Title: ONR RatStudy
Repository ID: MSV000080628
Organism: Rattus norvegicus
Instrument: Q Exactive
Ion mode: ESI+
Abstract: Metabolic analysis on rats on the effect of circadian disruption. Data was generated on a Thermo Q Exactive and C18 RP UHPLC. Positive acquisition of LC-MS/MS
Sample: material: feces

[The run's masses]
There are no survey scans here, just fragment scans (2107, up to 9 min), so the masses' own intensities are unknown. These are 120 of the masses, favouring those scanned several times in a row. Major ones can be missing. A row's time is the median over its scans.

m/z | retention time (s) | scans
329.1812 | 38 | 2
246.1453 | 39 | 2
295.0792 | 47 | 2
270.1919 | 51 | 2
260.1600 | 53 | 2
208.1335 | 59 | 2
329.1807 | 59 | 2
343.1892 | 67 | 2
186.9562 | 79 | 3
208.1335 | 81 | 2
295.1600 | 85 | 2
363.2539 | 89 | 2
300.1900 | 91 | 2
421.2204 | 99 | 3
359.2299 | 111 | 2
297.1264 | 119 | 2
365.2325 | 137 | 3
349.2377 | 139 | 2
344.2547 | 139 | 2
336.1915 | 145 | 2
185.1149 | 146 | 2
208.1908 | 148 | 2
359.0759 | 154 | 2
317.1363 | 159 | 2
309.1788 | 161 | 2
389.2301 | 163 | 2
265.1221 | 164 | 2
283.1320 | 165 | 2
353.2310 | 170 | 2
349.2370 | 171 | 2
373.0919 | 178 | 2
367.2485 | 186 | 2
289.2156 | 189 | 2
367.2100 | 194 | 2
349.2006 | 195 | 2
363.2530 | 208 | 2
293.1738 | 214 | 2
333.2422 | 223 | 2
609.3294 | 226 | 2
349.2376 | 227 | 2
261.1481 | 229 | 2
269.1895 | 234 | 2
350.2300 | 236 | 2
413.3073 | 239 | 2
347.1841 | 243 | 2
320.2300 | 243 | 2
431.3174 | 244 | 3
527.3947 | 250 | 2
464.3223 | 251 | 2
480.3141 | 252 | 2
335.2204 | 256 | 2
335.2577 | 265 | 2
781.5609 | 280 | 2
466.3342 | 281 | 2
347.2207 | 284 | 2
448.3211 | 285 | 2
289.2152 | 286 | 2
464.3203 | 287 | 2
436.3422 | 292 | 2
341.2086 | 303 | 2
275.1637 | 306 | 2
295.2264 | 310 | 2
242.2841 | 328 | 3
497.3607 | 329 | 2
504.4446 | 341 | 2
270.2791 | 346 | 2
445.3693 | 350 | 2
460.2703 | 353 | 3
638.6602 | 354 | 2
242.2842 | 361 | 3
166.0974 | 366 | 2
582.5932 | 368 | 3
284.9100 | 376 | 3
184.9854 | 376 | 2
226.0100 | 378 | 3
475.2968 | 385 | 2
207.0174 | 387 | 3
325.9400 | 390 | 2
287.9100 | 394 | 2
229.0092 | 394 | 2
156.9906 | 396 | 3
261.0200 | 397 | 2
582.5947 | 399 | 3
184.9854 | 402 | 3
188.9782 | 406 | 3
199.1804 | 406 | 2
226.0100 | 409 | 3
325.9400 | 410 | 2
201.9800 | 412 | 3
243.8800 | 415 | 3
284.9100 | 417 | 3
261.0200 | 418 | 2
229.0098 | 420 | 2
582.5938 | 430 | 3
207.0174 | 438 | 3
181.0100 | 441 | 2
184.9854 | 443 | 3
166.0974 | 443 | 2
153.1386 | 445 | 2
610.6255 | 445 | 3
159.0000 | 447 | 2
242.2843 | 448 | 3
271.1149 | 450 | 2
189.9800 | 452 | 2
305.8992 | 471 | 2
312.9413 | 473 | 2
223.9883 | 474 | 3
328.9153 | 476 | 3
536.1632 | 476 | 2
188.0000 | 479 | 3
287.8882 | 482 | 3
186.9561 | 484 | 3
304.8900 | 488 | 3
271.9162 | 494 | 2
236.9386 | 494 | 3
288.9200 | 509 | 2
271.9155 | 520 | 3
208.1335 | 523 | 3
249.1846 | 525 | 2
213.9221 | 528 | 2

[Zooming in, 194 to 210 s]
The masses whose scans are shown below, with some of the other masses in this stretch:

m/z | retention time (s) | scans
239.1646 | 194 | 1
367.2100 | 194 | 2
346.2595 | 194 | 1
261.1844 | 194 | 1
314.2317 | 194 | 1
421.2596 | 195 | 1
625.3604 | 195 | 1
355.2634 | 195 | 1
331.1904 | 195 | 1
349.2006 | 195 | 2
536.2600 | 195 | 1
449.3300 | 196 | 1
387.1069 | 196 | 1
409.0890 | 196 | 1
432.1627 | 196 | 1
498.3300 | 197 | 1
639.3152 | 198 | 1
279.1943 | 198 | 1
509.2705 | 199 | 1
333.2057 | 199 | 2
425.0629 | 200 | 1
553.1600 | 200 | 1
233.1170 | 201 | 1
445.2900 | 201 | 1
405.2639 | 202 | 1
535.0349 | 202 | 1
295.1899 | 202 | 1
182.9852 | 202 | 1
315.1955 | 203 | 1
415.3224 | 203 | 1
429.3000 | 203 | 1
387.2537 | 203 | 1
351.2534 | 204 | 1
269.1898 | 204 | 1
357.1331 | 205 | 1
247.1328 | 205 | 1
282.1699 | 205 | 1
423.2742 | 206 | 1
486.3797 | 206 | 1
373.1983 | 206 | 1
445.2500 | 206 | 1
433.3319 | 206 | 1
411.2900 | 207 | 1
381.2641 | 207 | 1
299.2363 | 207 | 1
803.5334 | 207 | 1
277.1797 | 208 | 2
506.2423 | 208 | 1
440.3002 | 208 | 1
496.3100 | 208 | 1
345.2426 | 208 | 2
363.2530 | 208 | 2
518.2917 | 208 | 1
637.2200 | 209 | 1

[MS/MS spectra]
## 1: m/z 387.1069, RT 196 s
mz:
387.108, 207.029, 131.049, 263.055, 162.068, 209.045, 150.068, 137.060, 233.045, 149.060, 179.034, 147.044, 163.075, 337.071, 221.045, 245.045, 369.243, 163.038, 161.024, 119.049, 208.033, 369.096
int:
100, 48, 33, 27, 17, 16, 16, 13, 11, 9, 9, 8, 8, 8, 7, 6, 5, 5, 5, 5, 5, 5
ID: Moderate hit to Cleomiscosin A, COc1cc(C2Oc3c(OC)cc4ccc(=O)oc4c3OC2CO)ccc1O; C20H18O8 as [M+H]+. The formula is firmer than the structure. Belongs to Lignans, neolignans and related compounds / Coumarinolignans.
Annotated peaks: 119.049 C8H7O+; 131.049 C9H7O+; 137.060 C8H9O2+; 147.044 C9H7O2+; 149.060 C9H9O2+; 150.068 C9H10O2+•; 161.024 C9H5O3+; 162.068 C10H10O2+•; 163.038 C9H7O3+; 163.075 C10H11O2+; 179.034 C9H7O4+; 207.029 C10H7O5+ (C10H12O3 lost); 209.045 C10H9O5+ (C10H10O3 lost); 221.045 C11H9O5+ (C9H10O3 lost); 233.045 C12H9O5+ (C8H10O3 lost); 263.055 C13H11O6+ (C7H8O2 lost); 337.071 C19H13O6+; 369.096 C20H17O7+ (H2O lost); 387.108 C20H19O8+ (precursor)

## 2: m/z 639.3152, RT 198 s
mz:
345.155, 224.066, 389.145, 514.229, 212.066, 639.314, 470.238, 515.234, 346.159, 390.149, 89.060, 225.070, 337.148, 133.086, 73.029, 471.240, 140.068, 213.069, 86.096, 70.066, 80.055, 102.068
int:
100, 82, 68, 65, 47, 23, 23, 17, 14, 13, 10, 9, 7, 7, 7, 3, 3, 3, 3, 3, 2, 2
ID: Fragments with one fitting formula: 89.060 C4H9O2+, 73.029 C3H5O2+.

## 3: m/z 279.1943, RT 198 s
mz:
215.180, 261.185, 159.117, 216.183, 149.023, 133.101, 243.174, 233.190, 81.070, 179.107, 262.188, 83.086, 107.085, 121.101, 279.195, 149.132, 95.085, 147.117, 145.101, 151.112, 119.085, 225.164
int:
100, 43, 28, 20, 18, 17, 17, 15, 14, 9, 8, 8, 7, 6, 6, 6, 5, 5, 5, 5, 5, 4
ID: Ion formula C17H27O3+; adduct and structure open. Confidence 0.99.
Annotated peaks: 81.070 C6H9+ (C11H18O3 lost); 83.086 C6H11+ (C11H16O3 lost); 95.085 C7H11+ (C10H16O3 lost); 107.085 C8H11+ (C9H16O3 lost); 119.085 C9H11+ (C8H16O3 lost); 121.101 C9H13+ (C8H14O3 lost); 133.101 C10H13+ (C7H14O3 lost); 145.101 C11H13+ (C6H14O3 lost); 147.117 C11H15+ (C6H12O3 lost); 149.132 C11H17+ (C6H10O3 lost); 151.112 C10H15O+ (C7H12O2 lost); 159.117 C12H15+ (C5H12O3 lost); 179.107 C11H15O2+ (C6H12O lost); 215.180 C16H23+ (CH2O2 + H2O lost); 225.164 C17H21+ (3 H2O lost); 233.190 C16H25O+ (CH2O2 lost); 243.174 C17H23O+ (2 H2O lost); 261.185 C17H25O2+ (H2O lost); 279.195 C17H27O3+ (precursor)

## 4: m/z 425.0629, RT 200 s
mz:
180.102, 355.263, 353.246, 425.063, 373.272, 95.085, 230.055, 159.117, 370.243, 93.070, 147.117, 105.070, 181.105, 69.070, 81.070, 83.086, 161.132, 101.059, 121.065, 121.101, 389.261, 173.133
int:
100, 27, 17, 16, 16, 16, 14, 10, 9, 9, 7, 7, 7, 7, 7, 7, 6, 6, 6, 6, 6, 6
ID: Elutes with scan 1, and together they fit one molecule, C20H18O8, as [M+H]+ there and [M+K]+ here. That would make the ion C20H18KO8+.

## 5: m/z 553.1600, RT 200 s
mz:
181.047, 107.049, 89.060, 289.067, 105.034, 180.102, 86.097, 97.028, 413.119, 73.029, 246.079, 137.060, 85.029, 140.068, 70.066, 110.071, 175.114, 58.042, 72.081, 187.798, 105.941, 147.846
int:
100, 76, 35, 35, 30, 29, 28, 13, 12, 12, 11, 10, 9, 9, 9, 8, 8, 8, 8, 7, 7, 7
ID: Fragments with one fitting formula: 89.060 C4H9O2+, 86.097 C5H12N+, 85.029 C4H5O2+, 73.029 C3H5O2+, 72.081 C4H10N+, 70.066 C4H8N+. Often a marker: 89.060 (polyethylene glycol unit), 86.097 (leucine or isoleucine immonium); isomers are possible.

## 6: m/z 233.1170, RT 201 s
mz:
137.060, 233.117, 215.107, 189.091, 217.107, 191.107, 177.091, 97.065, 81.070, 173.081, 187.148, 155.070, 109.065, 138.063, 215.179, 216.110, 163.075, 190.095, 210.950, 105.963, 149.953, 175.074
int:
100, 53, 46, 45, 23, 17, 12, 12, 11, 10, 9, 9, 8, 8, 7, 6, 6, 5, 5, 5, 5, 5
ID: Ion formula C14H17O3+; adduct and structure open. Confidence 1.00.
Annotated peaks: 81.070 C6H9+ (C8H8O3 lost); 97.065 C6H9O+ (C8H8O2 lost); 109.065 C7H9O+ (C7H8O2 lost); 137.060 C8H9O2+ (C6H8O lost); 155.070 C8H11O3+ (C6H6 lost); 163.075 C10H11O2+ (C4H6O lost); 175.074 C11H11O2+ (C3H6O lost); 177.091 C11H13O2+ (C3H4O lost); 189.091 C12H13O2+ (C2H4O lost); 191.107 C12H15O2+ (C2H2O lost); 215.107 C14H15O2+ (H2O lost); 233.117 C14H17O3+ (precursor)

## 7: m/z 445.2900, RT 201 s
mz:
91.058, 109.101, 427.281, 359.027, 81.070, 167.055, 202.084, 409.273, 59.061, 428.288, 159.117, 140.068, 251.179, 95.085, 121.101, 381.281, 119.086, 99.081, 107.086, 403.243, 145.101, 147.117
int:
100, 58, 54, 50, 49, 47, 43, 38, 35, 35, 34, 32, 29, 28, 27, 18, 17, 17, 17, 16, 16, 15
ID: Neutral losses: H2O to 427.281, C3H6 to 403.243. Fragments with one fitting formula: 159.117 C12H15+, 147.117 C11H15+, 145.101 C11H13+, 121.101 C9H13+, 119.086 C9H11+, 109.101 C8H13+, 107.086 C8H11+, 95.085 C7H11+, 81.070 C6H9+, 59.061 C2H7N2+.

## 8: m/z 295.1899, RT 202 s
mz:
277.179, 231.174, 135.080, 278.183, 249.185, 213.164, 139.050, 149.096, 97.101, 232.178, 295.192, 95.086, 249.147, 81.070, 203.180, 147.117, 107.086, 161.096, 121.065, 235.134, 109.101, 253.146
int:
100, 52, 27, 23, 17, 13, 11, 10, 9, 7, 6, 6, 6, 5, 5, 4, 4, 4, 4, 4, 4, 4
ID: C17H27O4+; most likely C17H26O4 as [M+H]+. No structure assigned. Confidence 0.88.
Annotated peaks: 81.070 C6H9+; 95.086 C7H11+; 97.101 C7H13+ (C10H14O4 lost); 107.086 C8H11+ (C9H16O4 lost); 121.065 C8H9O+ (C9H18O3 lost); 135.080 C9H11O+ (C8H16O3 lost); 147.117 C11H15+ (C6H12O4 lost); 149.096 C10H13O+ (C7H14O3 lost); 161.096 C11H13O+ (C6H14O3 lost); 203.180 C15H23+ (C2H4O4 lost); 213.164 C16H21+; 231.174 C16H23O+ (CH2O2 + H2O lost); 235.134 C14H19O3+ (C3H8O lost); 249.147 C15H21O3+ (C2H6O lost); 249.185 C16H25O2+ (CH2O2 lost); 277.179 C17H25O3+ (H2O lost); 295.192 C17H27O4+ (precursor)

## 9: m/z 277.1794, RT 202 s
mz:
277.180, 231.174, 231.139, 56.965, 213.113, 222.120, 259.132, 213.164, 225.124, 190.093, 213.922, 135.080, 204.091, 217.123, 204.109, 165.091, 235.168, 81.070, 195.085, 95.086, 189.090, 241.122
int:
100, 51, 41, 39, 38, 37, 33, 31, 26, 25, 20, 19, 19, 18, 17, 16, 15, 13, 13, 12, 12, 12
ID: Ion formula C17H25O3+; adduct and structure open. Confidence 0.99.
Candidates for C17H24O3 [M+H]+, with the chance of each: 13-Keto-8(14)-Podocarpen-18-oic acid, CC1(C(=O)O)CCCC2(C)C3CCC(=O)C=C3CCC12: 0.19; CC(C)=C1CC2(C)C(=O)CCC23CCCC13CC(=O)O: 0.06; not listed: 0.75
Annotated peaks: 81.070 C6H9+ (C11H16O3 lost); 95.086 C7H11+ (C10H14O3 lost); 135.080 C9H11O+ (C8H14O2 lost); 165.091 C10H13O2+ (C7H12O lost); 189.090 C12H13O2+ (C5H12O lost); 213.164 C16H21+ (CH2O2 + H2O lost); 217.123 C14H17O2+ (C3H8O lost); 231.139 C15H19O2+ (C2H6O lost); 231.174 C16H23O+ (CH2O2 lost); 235.168 C15H23O2+ (C2H2O lost); 277.180 C17H25O3+ (precursor)

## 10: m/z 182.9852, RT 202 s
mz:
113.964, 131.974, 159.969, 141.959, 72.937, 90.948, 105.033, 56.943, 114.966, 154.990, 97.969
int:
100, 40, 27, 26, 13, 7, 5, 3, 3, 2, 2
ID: Likely inorganic or metal-containing ion. Confidence 0.80.

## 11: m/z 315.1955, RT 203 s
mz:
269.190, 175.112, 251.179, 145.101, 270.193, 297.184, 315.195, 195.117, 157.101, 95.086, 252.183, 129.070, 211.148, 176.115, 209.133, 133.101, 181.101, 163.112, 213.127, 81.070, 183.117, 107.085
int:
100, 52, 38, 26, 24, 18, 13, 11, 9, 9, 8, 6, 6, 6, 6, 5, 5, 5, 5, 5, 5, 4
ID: Ion formula C20H27O3+; adduct and structure open. Confidence 1.00.
Annotated peaks: 81.070 C6H9+; 95.086 C7H11+; 107.085 C8H11+; 129.070 C10H9+ (C10H18O3 lost); 133.101 C10H13+ (C10H14O3 lost); 145.101 C11H13+ (C9H14O3 lost); 157.101 C12H13+ (C8H14O3 lost); 163.112 C11H15O+ (C9H12O2 lost); 175.112 C12H15O+ (C8H12O2 lost); 181.101 C14H13+ (C6H14O3 lost); 183.117 C14H15+ (C6H12O3 lost); 195.117 C15H15+ (C5H12O3 lost); 209.133 C16H17+ (C4H10O3 lost); 211.148 C16H19+ (C4H8O3 lost); 213.127 C15H17O+ (C5H10O2 lost); 251.179 C19H23+ (CH2O2 + H2O lost); 269.190 C19H25O+ (CH2O2 lost); 297.184 C20H25O2+ (H2O lost); 315.195 C20H27O3+ (precursor)

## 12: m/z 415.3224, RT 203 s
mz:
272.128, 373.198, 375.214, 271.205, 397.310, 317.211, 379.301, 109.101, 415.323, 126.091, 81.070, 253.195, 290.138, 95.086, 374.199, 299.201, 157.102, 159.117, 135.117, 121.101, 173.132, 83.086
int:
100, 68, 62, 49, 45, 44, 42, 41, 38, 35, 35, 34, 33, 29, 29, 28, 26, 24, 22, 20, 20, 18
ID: Ion formula C27H43O3+; adduct and structure open. Confidence 1.00. Likely class: Steroids and steroid derivatives.
Annotated peaks: 81.070 C6H9+; 83.086 C6H11+; 95.086 C7H11+; 109.101 C8H13+; 121.101 C9H13+; 135.117 C10H15+; 157.102 C12H13+; 159.117 C12H15+; 173.132 C13H17+; 253.195 C19H25+ (C8H18O3 lost); 271.205 C19H27O+ (C8H16O2 lost); 299.201 C20H27O2+ (C7H16O lost); 317.211 C20H29O3+ (C7H14 lost); 379.301 C27H39O+ (2 H2O lost); 397.310 C27H41O2+ (H2O lost); 415.323 C27H43O3+ (precursor)

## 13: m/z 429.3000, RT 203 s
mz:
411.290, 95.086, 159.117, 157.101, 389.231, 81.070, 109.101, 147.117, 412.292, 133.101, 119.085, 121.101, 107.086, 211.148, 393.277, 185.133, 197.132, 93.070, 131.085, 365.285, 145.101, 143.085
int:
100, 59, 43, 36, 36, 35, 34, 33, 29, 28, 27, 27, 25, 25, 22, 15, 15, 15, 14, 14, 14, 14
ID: Level 3: related to the [M+H-H2O]+ ion of Gitoxigenin, CC12CCC(O)CC1CCC1C2CCC2(C)C(C3=CC(=O)OC3)C(O)CC12O, with +C4H8 (+56.0626 Da). That gives C27H41O4+. The link is tentative.
Annotated peaks: 81.070 C6H9+; 93.070 C7H9+; 95.086 C7H11+; 107.086 C8H11+; 109.101 C8H13+; 119.085 C9H11+; 121.101 C9H13+; 131.085 C10H11+; 133.101 C10H13+; 143.085 C11H11+; 145.101 C11H13+; 147.117 C11H15+; 157.101 C12H13+; 159.117 C12H15+; 185.133 C14H17+; 197.132 C15H17+; 211.148 C16H19+; 365.285 C26H37O+ (CH2O2 + H2O lost); 393.277 C27H37O2+ (2 H2O lost); 411.290 C27H39O3+ (H2O lost)

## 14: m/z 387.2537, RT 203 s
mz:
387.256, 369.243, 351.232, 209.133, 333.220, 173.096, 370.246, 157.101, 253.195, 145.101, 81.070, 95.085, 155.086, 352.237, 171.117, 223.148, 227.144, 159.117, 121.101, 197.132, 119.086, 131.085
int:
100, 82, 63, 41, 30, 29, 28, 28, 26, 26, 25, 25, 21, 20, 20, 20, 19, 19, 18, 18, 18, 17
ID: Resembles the [M+H-2H2O]+ spectrum of 3alpha,6beta,7beta,12alpha-Tetrahydroxy-5beta-cholan-24-oic Acid (CC(CCC(=O)O)C1CCC2C3C(O)C(O)C4CC(O)CCC4(C)C3CC(O)C12C, m/z 389.2686); the precursor differs by -H2. That gives C24H35O4+. The scaffold is a hypothesis.
Annotated peaks: 95.085 C7H11+; 119.086 C9H11+; 131.085 C10H11+; 145.101 C11H13+; 155.086 C12H11+; 157.101 C12H13+; 159.117 C12H15+; 171.117 C13H15+; 173.096 C12H13O+; 197.132 C15H17+ (C9H18O4 lost); 209.133 C16H17+ (C8H18O4 lost); 223.148 C17H19+ (C7H16O4 lost); 227.144 C16H19O+ (C8H16O3 lost); 333.220 C24H29O+ (3 H2O lost); 351.232 C24H31O2+ (2 H2O lost); 369.243 C24H33O3+ (H2O lost); 387.256 C24H35O4+ (precursor)

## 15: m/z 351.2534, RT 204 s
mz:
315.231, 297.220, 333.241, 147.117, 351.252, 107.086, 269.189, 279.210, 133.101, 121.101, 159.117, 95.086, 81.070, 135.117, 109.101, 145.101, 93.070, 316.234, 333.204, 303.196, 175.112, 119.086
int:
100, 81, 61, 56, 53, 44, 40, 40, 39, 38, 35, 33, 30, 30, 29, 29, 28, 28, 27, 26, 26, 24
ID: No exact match. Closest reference: aphidicolin, CC1(CO)C(O)CCC2(C)C1CCC1CC3CC12CCC3(O)CO ([M+H-H2O]+ 321.2424), shifted by +30.0106 (+CH2O). Ion formula C21H35O4+. The link is tentative.
Annotated peaks: 81.070 C6H9+; 93.070 C7H9+; 95.086 C7H11+; 107.086 C8H11+; 109.101 C8H13+; 119.086 C9H11+; 121.101 C9H13+; 133.101 C10H13+; 135.117 C10H15+; 145.101 C11H13+; 147.117 C11H15+; 159.117 C12H15+ (C9H20O4 lost); 175.112 C12H15O+ (C9H20O3 lost); 269.189 C19H25O+; 297.220 C21H29O+ (3 H2O lost); 315.231 C21H31O2+ (2 H2O lost); 333.241 C21H33O3+ (H2O lost); 351.252 C21H35O4+ (precursor)

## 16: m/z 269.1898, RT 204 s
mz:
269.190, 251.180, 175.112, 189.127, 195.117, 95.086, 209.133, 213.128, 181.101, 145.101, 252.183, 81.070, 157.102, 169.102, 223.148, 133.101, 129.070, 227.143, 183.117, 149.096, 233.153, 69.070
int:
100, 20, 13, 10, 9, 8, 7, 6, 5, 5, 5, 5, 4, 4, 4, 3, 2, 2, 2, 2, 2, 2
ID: Ion formula C19H25O+; adduct and structure open. Confidence 1.00.
Annotated peaks: 69.070 C5H9+; 81.070 C6H9+ (C13H16O lost); 95.086 C7H11+ (C12H14O lost); 129.070 C10H9+ (C9H16O lost); 133.101 C10H13+ (C9H12O lost); 145.101 C11H13+ (C8H12O lost); 149.096 C10H13O+ (C9H12 lost); 157.102 C12H13+ (C7H12O lost); 169.102 C13H13+ (C6H12O lost); 175.112 C12H15O+ (C7H10 lost); 181.101 C14H13+ (C5H12O lost); 183.117 C14H15+ (C5H10O lost); 189.127 C13H17O+ (C6H8 lost); 195.117 C15H15+ (C4H10O lost); 209.133 C16H17+ (C3H8O lost); 213.128 C15H17O+ (C4H8 lost); 223.148 C17H19+ (C2H6O lost); 227.143 C16H19O+ (C3H6 lost); 251.180 C19H23+ (H2O lost); 269.190 C19H25O+ (precursor)

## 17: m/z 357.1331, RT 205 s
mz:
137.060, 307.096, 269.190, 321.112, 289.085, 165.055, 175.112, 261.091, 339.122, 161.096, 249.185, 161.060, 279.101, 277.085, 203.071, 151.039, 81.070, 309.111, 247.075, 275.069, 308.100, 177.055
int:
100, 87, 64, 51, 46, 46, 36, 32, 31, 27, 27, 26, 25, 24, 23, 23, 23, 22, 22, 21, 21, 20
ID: C20H21O6+; most likely C20H20O6 as [M+H]+. No structure assigned. Confidence 0.85.
Candidates for C20H20O6 [M+H]+, with the chance of each: Balanophonin, COc1cc(C2Oc3c(OC)cc(C=CC=O)cc3C2CO)ccc1O: 0.47; COc1cc2c(cc1O)-c1c(OC)cc(C=CC=O)cc1C(CO)C2O: 0.06; not listed: 0.47
Annotated peaks: 81.070 C6H9+; 137.060 C8H9O2+; 151.039 C8H7O3+; 161.060 C10H9O2+ (C10H12O4 lost); 161.096 C11H13O+ (C9H8O5 lost); 165.055 C9H9O3+ (C11H12O3 lost); 175.112 C12H15O+ (C8H6O5 lost); 177.055 C10H9O3+ (C10H12O3 lost); 203.071 C12H11O3+ (C8H10O3 lost); 247.075 C17H11O2+; 261.091 C18H13O2+; 275.069 C18H11O3+; 277.085 C18H13O3+; 279.101 C18H15O3+ (C2H6O3 lost); 289.085 C19H13O3+; 307.096 C19H15O4+; 309.111 C19H17O4+ (CH4O2 lost); 321.112 C20H17O4+ (2 H2O lost); 339.122 C20H19O5+ (H2O lost)

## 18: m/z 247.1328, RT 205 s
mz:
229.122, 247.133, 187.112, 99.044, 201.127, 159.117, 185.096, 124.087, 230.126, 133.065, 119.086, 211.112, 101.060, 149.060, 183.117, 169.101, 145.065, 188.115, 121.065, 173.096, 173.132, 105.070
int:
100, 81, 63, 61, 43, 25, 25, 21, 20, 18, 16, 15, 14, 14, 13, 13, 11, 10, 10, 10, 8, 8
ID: Ion formula C15H19O3+; adduct and structure open. Confidence 1.00.
Annotated peaks: 99.044 C5H7O2+ (C10H12O lost); 101.060 C5H9O2+ (C10H10O lost); 105.070 C8H9+ (C7H10O3 lost); 119.086 C9H11+ (C6H8O3 lost); 121.065 C8H9O+ (C7H10O2 lost); 133.065 C9H9O+ (C6H10O2 lost); 145.065 C10H9O+ (C5H10O2 lost); 149.060 C9H9O2+ (C6H10O lost); 159.117 C12H15+ (C3H4O3 lost); 169.101 C13H13+ (C2H6O3 lost); 173.096 C12H13O+ (C3H6O2 lost); 173.132 C13H17+ (C2H2O3 lost); 183.117 C14H15+ (CH2O2 + H2O lost); 185.096 C13H13O+ (C2H6O2 lost); 187.112 C13H15O+ (C2H4O2 lost); 201.127 C14H17O+ (CH2O2 lost); 211.112 C15H15O+ (2 H2O lost); 229.122 C15H17O2+ (H2O lost); 247.133 C15H19O3+ (precursor)

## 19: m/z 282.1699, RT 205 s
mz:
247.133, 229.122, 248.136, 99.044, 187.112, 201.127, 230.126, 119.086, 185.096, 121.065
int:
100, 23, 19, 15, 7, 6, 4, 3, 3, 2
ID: C15H24NO4+; most likely C15H20O4 as [M+NH4]+. No structure assigned. Confidence 0.91.
Annotated peaks: 99.044 C5H7O2+ (C10H17NO2 lost); 187.112 C13H15O+; 201.127 C14H17O+; 229.122 C15H17O2+ (2 H2O + NH3 lost); 247.133 C15H19O3+ (H2O + NH3 lost)

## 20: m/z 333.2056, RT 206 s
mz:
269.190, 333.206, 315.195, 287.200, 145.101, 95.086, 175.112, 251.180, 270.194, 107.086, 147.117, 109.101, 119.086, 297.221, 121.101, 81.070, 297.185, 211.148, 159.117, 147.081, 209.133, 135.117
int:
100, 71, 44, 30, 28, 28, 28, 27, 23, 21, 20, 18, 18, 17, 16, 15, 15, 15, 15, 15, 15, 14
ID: Ion formula C20H29O4+; adduct and structure open. Confidence 1.00. Likely class: Prenol lipids.
Annotated peaks: 81.070 C6H9+; 95.086 C7H11+; 107.086 C8H11+; 109.101 C8H13+; 119.086 C9H11+; 121.101 C9H13+; 135.117 C10H15+ (C10H14O4 lost); 145.101 C11H13+ (C9H16O4 lost); 147.081 C10H11O+ (C10H18O3 lost); 147.117 C11H15+ (C9H14O4 lost); 159.117 C12H15+ (C8H14O4 lost); 175.112 C12H15O+ (C8H14O3 lost); 211.148 C16H19+ (C4H10O4 lost); 251.180 C19H23+; 269.190 C19H25O+ (CH2O2 + H2O lost); 287.200 C19H27O2+ (CH2O2 lost); 297.185 C20H25O2+ (2 H2O lost); 315.195 C20H27O3+ (H2O lost); 333.206 C20H29O4+ (precursor)

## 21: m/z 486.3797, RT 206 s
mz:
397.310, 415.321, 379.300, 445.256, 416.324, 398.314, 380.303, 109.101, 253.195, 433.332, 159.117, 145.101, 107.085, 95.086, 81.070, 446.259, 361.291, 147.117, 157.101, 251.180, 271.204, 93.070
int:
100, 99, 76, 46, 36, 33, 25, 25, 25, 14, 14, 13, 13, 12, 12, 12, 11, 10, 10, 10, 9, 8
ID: Ion formula C27H52NO6+; adduct and structure open. Confidence 0.99. Likely class: Steroids and steroid derivatives.
Annotated peaks: 81.070 C6H9+; 93.070 C7H9+; 95.086 C7H11+; 107.085 C8H11+; 109.101 C8H13+; 145.101 C11H13+; 147.117 C11H15+; 157.101 C12H13+; 159.117 C12H15+; 251.180 C19H23+; 253.195 C19H25+; 397.310 C27H41O2+; 415.321 C27H43O3+; 433.332 C27H45O4+ (2 H2O + NH3 lost)

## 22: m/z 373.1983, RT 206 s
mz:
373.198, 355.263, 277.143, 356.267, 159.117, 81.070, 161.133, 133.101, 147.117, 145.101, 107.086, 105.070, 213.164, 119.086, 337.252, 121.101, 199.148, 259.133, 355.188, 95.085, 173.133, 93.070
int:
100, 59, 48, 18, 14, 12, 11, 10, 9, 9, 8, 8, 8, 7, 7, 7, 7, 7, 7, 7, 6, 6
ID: C20H30NaO5+; most likely C20H30O5 as [M+Na]+. No structure assigned. Confidence 0.77.
Annotated peaks: 81.070 C6H9+; 93.070 C7H9+; 95.085 C7H11+; 105.070 C8H9+; 107.086 C8H11+; 119.086 C9H11+; 121.101 C9H13+; 133.101 C10H13+; 145.101 C11H13+; 147.117 C11H15+; 159.117 C12H15+; 161.133 C12H17+; 173.133 C13H17+; 199.148 C15H19+ (C5H11NaO5 lost); 213.164 C16H21+ (C4H9NaO5 lost); 259.133 C16H19O3+; 355.188 C20H28NaO4+ (H2O lost); 373.198 C20H30NaO5+ (precursor)

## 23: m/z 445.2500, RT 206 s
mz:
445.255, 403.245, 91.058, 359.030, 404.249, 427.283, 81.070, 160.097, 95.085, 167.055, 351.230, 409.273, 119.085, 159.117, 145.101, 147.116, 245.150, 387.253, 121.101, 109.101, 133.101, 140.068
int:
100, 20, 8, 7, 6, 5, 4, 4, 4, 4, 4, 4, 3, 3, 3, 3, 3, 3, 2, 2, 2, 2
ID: Neutral losses: HCl to 409.273. Fragments with one fitting formula: 159.117 C12H15+, 147.116 C11H15+, 145.101 C11H13+, 133.101 C10H13+, 121.101 C9H13+, 119.085 C9H11+, 109.101 C8H13+, 95.085 C7H11+, 81.070 C6H9+.

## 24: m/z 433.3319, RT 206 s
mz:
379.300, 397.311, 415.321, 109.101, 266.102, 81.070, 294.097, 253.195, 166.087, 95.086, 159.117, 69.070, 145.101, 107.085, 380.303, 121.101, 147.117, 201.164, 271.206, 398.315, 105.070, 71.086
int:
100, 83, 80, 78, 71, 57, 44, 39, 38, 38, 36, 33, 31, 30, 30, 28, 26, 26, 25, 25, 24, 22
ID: Ion formula C27H45O4+; adduct and structure open. Confidence 1.00. Likely class: Steroids and steroid derivatives.
Annotated peaks: 69.070 C5H9+; 71.086 C5H11+; 81.070 C6H9+; 95.086 C7H11+; 105.070 C8H9+; 107.085 C8H11+; 109.101 C8H13+; 121.101 C9H13+; 145.101 C11H13+; 147.117 C11H15+; 159.117 C12H15+; 201.164 C15H21+; 271.206 C19H27O+ (C8H18O3 lost); 379.300 C27H39O+ (3 H2O lost); 397.311 C27H41O2+ (2 H2O lost); 415.321 C27H43O3+ (H2O lost)

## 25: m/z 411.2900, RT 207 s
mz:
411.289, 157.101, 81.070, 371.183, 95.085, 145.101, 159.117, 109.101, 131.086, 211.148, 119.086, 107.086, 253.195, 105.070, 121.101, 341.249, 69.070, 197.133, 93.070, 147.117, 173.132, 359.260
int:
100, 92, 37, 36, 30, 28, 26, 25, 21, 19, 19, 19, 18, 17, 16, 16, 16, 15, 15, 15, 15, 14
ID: Ion formula C27H39O3+; adduct and structure open. Confidence 1.00. Likely class: Steroids and steroid derivatives.
Annotated peaks: 69.070 C5H9+; 81.070 C6H9+; 93.070 C7H9+; 95.085 C7H11+; 105.070 C8H9+; 107.086 C8H11+; 109.101 C8H13+; 119.086 C9H11+; 121.101 C9H13+; 131.086 C10H11+; 145.101 C11H13+; 147.117 C11H15+; 157.101 C12H13+; 159.117 C12H15+; 173.132 C13H17+; 197.133 C15H17+; 211.148 C16H19+; 253.195 C19H25+ (C8H14O3 lost); 341.249 C23H33O2+ (C4H6O lost); 359.260 C23H35O3+ (C4H4 lost); 411.289 C27H39O3+ (precursor)

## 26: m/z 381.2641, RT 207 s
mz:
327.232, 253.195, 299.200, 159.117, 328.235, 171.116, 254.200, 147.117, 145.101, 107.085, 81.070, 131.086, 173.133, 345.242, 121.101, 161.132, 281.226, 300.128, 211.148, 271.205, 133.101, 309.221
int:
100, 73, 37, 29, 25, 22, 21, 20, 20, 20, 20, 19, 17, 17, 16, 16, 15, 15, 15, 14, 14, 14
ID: C22H37O5+; most likely C22H36O5 as [M+H]+. No structure assigned. Confidence 0.92. Likely class: Steroids and steroid derivatives.
Candidates for C22H36O5 [M+H]+, with the chance of each: Dinorhyocholic acid, CC(C(=O)O)C1CCC2C3C(O)C(O)C4CC(O)CCC4(C)C3CCC12C: 0.29; Dinoravicholic acid, CC(C(=O)O)C1C(O)CC2C3C(O)CC4CC(O)CCC4(C)C3CCC21C: 0.07; not listed: 0.64
Annotated peaks: 81.070 C6H9+; 107.085 C8H11+; 121.101 C9H13+; 131.086 C10H11+; 133.101 C10H13+; 145.101 C11H13+; 147.117 C11H15+; 159.117 C12H15+; 161.132 C12H17+; 171.116 C13H15+; 173.133 C13H17+; 253.195 C19H25+; 271.205 C19H27O+; 281.226 C21H29+; 299.200 C20H27O2+; 309.221 C22H29O+; 327.232 C22H31O2+ (3 H2O lost); 345.242 C22H33O3+ (2 H2O lost)

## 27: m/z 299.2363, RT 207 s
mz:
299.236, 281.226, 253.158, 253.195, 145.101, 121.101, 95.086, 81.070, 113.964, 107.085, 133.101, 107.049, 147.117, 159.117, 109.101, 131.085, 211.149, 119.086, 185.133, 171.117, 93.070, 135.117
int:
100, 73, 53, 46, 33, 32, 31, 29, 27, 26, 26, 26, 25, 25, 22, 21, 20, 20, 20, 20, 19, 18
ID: Ion formula C21H31O+; adduct and structure open. Confidence 1.00.
Candidates for C21H32O2 [M+H-H2O]+, with the chance of each: 5beta-pregnan-3,20-dione, CC(=O)C1CCC2C3CCC4CC(=O)CCC4(C)C3CCC12C: 0.29; C=C1CCC2C3CCC4CC(C)(O)CCC4(C=O)C3CCC12C: 0.04; not listed: 0.67
Annotated peaks: 81.070 C6H9+; 93.070 C7H9+; 95.086 C7H11+; 107.049 C7H7O+ (C14H24 lost); 107.085 C8H11+ (C13H20O lost); 109.101 C8H13+ (C13H18O lost); 119.086 C9H11+ (C12H20O lost); 121.101 C9H13+ (C12H18O lost); 131.085 C10H11+ (C11H20O lost); 133.101 C10H13+ (C11H18O lost); 135.117 C10H15+ (C11H16O lost); 145.101 C11H13+ (C10H18O lost); 147.117 C11H15+ (C10H16O lost); 159.117 C12H15+ (C9H16O lost); 171.117 C13H15+ (C8H16O lost); 185.133 C14H17+ (C7H14O lost); 211.149 C16H19+ (C5H12O lost); 253.195 C19H25+ (C2H6O lost); 281.226 C21H29+ (H2O lost); 299.236 C21H31O+ (precursor)

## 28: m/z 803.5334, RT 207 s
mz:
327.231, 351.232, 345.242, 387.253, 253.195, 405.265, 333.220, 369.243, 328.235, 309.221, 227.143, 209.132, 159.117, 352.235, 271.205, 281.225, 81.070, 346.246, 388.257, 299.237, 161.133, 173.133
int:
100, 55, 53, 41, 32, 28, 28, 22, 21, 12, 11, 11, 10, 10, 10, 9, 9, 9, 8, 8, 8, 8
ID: Fragments with one fitting formula: 173.133 C13H17+, 161.133 C12H17+, 159.117 C12H15+, 81.070 C6H9+.

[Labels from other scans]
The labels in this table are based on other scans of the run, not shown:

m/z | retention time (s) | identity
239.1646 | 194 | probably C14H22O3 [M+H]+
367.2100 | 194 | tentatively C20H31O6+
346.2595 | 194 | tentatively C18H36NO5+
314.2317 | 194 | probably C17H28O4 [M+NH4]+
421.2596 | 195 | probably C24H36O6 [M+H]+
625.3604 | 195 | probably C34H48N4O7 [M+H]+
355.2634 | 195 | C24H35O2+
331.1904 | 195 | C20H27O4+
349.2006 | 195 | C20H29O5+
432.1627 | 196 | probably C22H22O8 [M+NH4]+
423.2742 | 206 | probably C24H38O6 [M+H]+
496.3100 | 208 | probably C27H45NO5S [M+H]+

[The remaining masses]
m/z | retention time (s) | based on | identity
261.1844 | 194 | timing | probably [M+H-2H2O]+ of the molecule that gives 314.2317 (C17H28O4)
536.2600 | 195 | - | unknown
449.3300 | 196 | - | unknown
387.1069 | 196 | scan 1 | tentatively Cleomiscosin A or an isomer, C20H18O8 [M+H]+
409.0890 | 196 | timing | probably [M+Na]+ of the molecule that gives 387.1069 (tentatively Cleomiscosin A or an isomer)
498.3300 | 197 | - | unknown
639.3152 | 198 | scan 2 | unknown
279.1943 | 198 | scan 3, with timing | probably [M+H-H2O]+ of the molecule that gives 314.2317 (C17H28O4)
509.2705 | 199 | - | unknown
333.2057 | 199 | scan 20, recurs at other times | C20H29O4+ (perhaps background, or a peak's tail)
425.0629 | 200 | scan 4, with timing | probably [M+K]+ of the molecule that gives 387.1069 (tentatively Cleomiscosin A or an isomer)
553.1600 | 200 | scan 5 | unknown
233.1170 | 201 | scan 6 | C14H17O3+
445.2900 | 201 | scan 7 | unknown
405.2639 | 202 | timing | probably [M+H-H2O]+ of the molecule that gives 423.2742 (C24H38O6)
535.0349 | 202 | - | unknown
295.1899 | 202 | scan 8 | probably C17H26O4 [M+H]+
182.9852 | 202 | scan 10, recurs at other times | probably an inorganic or metal-containing ion (perhaps background, or a peak's tail)
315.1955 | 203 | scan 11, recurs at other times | C20H27O3+ (perhaps background, or a peak's tail)
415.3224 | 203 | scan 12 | C27H43O3+
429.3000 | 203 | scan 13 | C27H41O4+
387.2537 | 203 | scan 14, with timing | probably [M+H-2H2O]+ of the molecule that gives 423.2742 (C24H38O6)
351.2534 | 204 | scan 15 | C21H35O4+
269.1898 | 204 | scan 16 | C19H25O+
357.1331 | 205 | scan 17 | probably C20H20O6 [M+H]+
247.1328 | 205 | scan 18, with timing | probably [M+H-H2O]+ of the molecule that gives 282.1699 (C15H20O4)
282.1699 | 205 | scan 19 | probably C15H20O4 [M+NH4]+
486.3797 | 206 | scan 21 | C27H52NO6+
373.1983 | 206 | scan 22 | probably C20H30O5 [M+Na]+
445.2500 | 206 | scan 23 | unknown
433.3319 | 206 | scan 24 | C27H45O4+
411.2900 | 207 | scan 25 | C27H39O3+
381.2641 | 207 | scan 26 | probably C22H36O5 [M+H]+
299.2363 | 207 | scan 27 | C21H31O+
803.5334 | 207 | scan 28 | unknown
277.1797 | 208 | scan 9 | C17H25O3+
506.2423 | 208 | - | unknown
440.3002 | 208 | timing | probably [M+NH4]+ of the molecule that gives 423.2742 (C24H38O6)
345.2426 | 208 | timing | probably [M+H-2H2O]+ of the molecule that gives 381.2641 (C22H36O5)
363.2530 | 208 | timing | probably [M+H-H2O]+ of the molecule that gives 381.2641 (C22H36O5)
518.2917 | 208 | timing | probably [M+Na]+ of the molecule that gives 496.3100 (C27H45NO5S)
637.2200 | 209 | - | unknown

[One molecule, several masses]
- At 194 s, 3 masses probably come from one molecule, C17H28O4: 314.2317 [M+NH4]+, 279.1943 [M+H-H2O]+ and 261.1844 [M+H-2H2O]+.
- At 196 s, 3 masses probably come from one molecule, tentatively Cleomiscosin A or an isomer (C20H18O8): 387.1069 [M+H]+, 409.0890 [M+Na]+ and 425.0629 [M+K]+.
- At 205 s, 2 masses probably come from one molecule, C15H20O4: 282.1699 [M+NH4]+ and 247.1328 [M+H-H2O]+.
- At 206 s, 4 masses probably come from one molecule, C24H38O6: 423.2742 [M+H]+, 440.3002 [M+NH4]+, 405.2639 [M+H-H2O]+ and 387.2537 [M+H-2H2O]+.
- At 207 s, 3 masses probably come from one molecule, C22H36O5: 381.2641 [M+H]+, 363.2530 [M+H-H2O]+ and 345.2426 [M+H-2H2O]+.
- At 208 s, 2 masses probably come from one molecule, C27H45NO5S: 496.3100 [M+H]+ and 518.2917 [M+Na]+.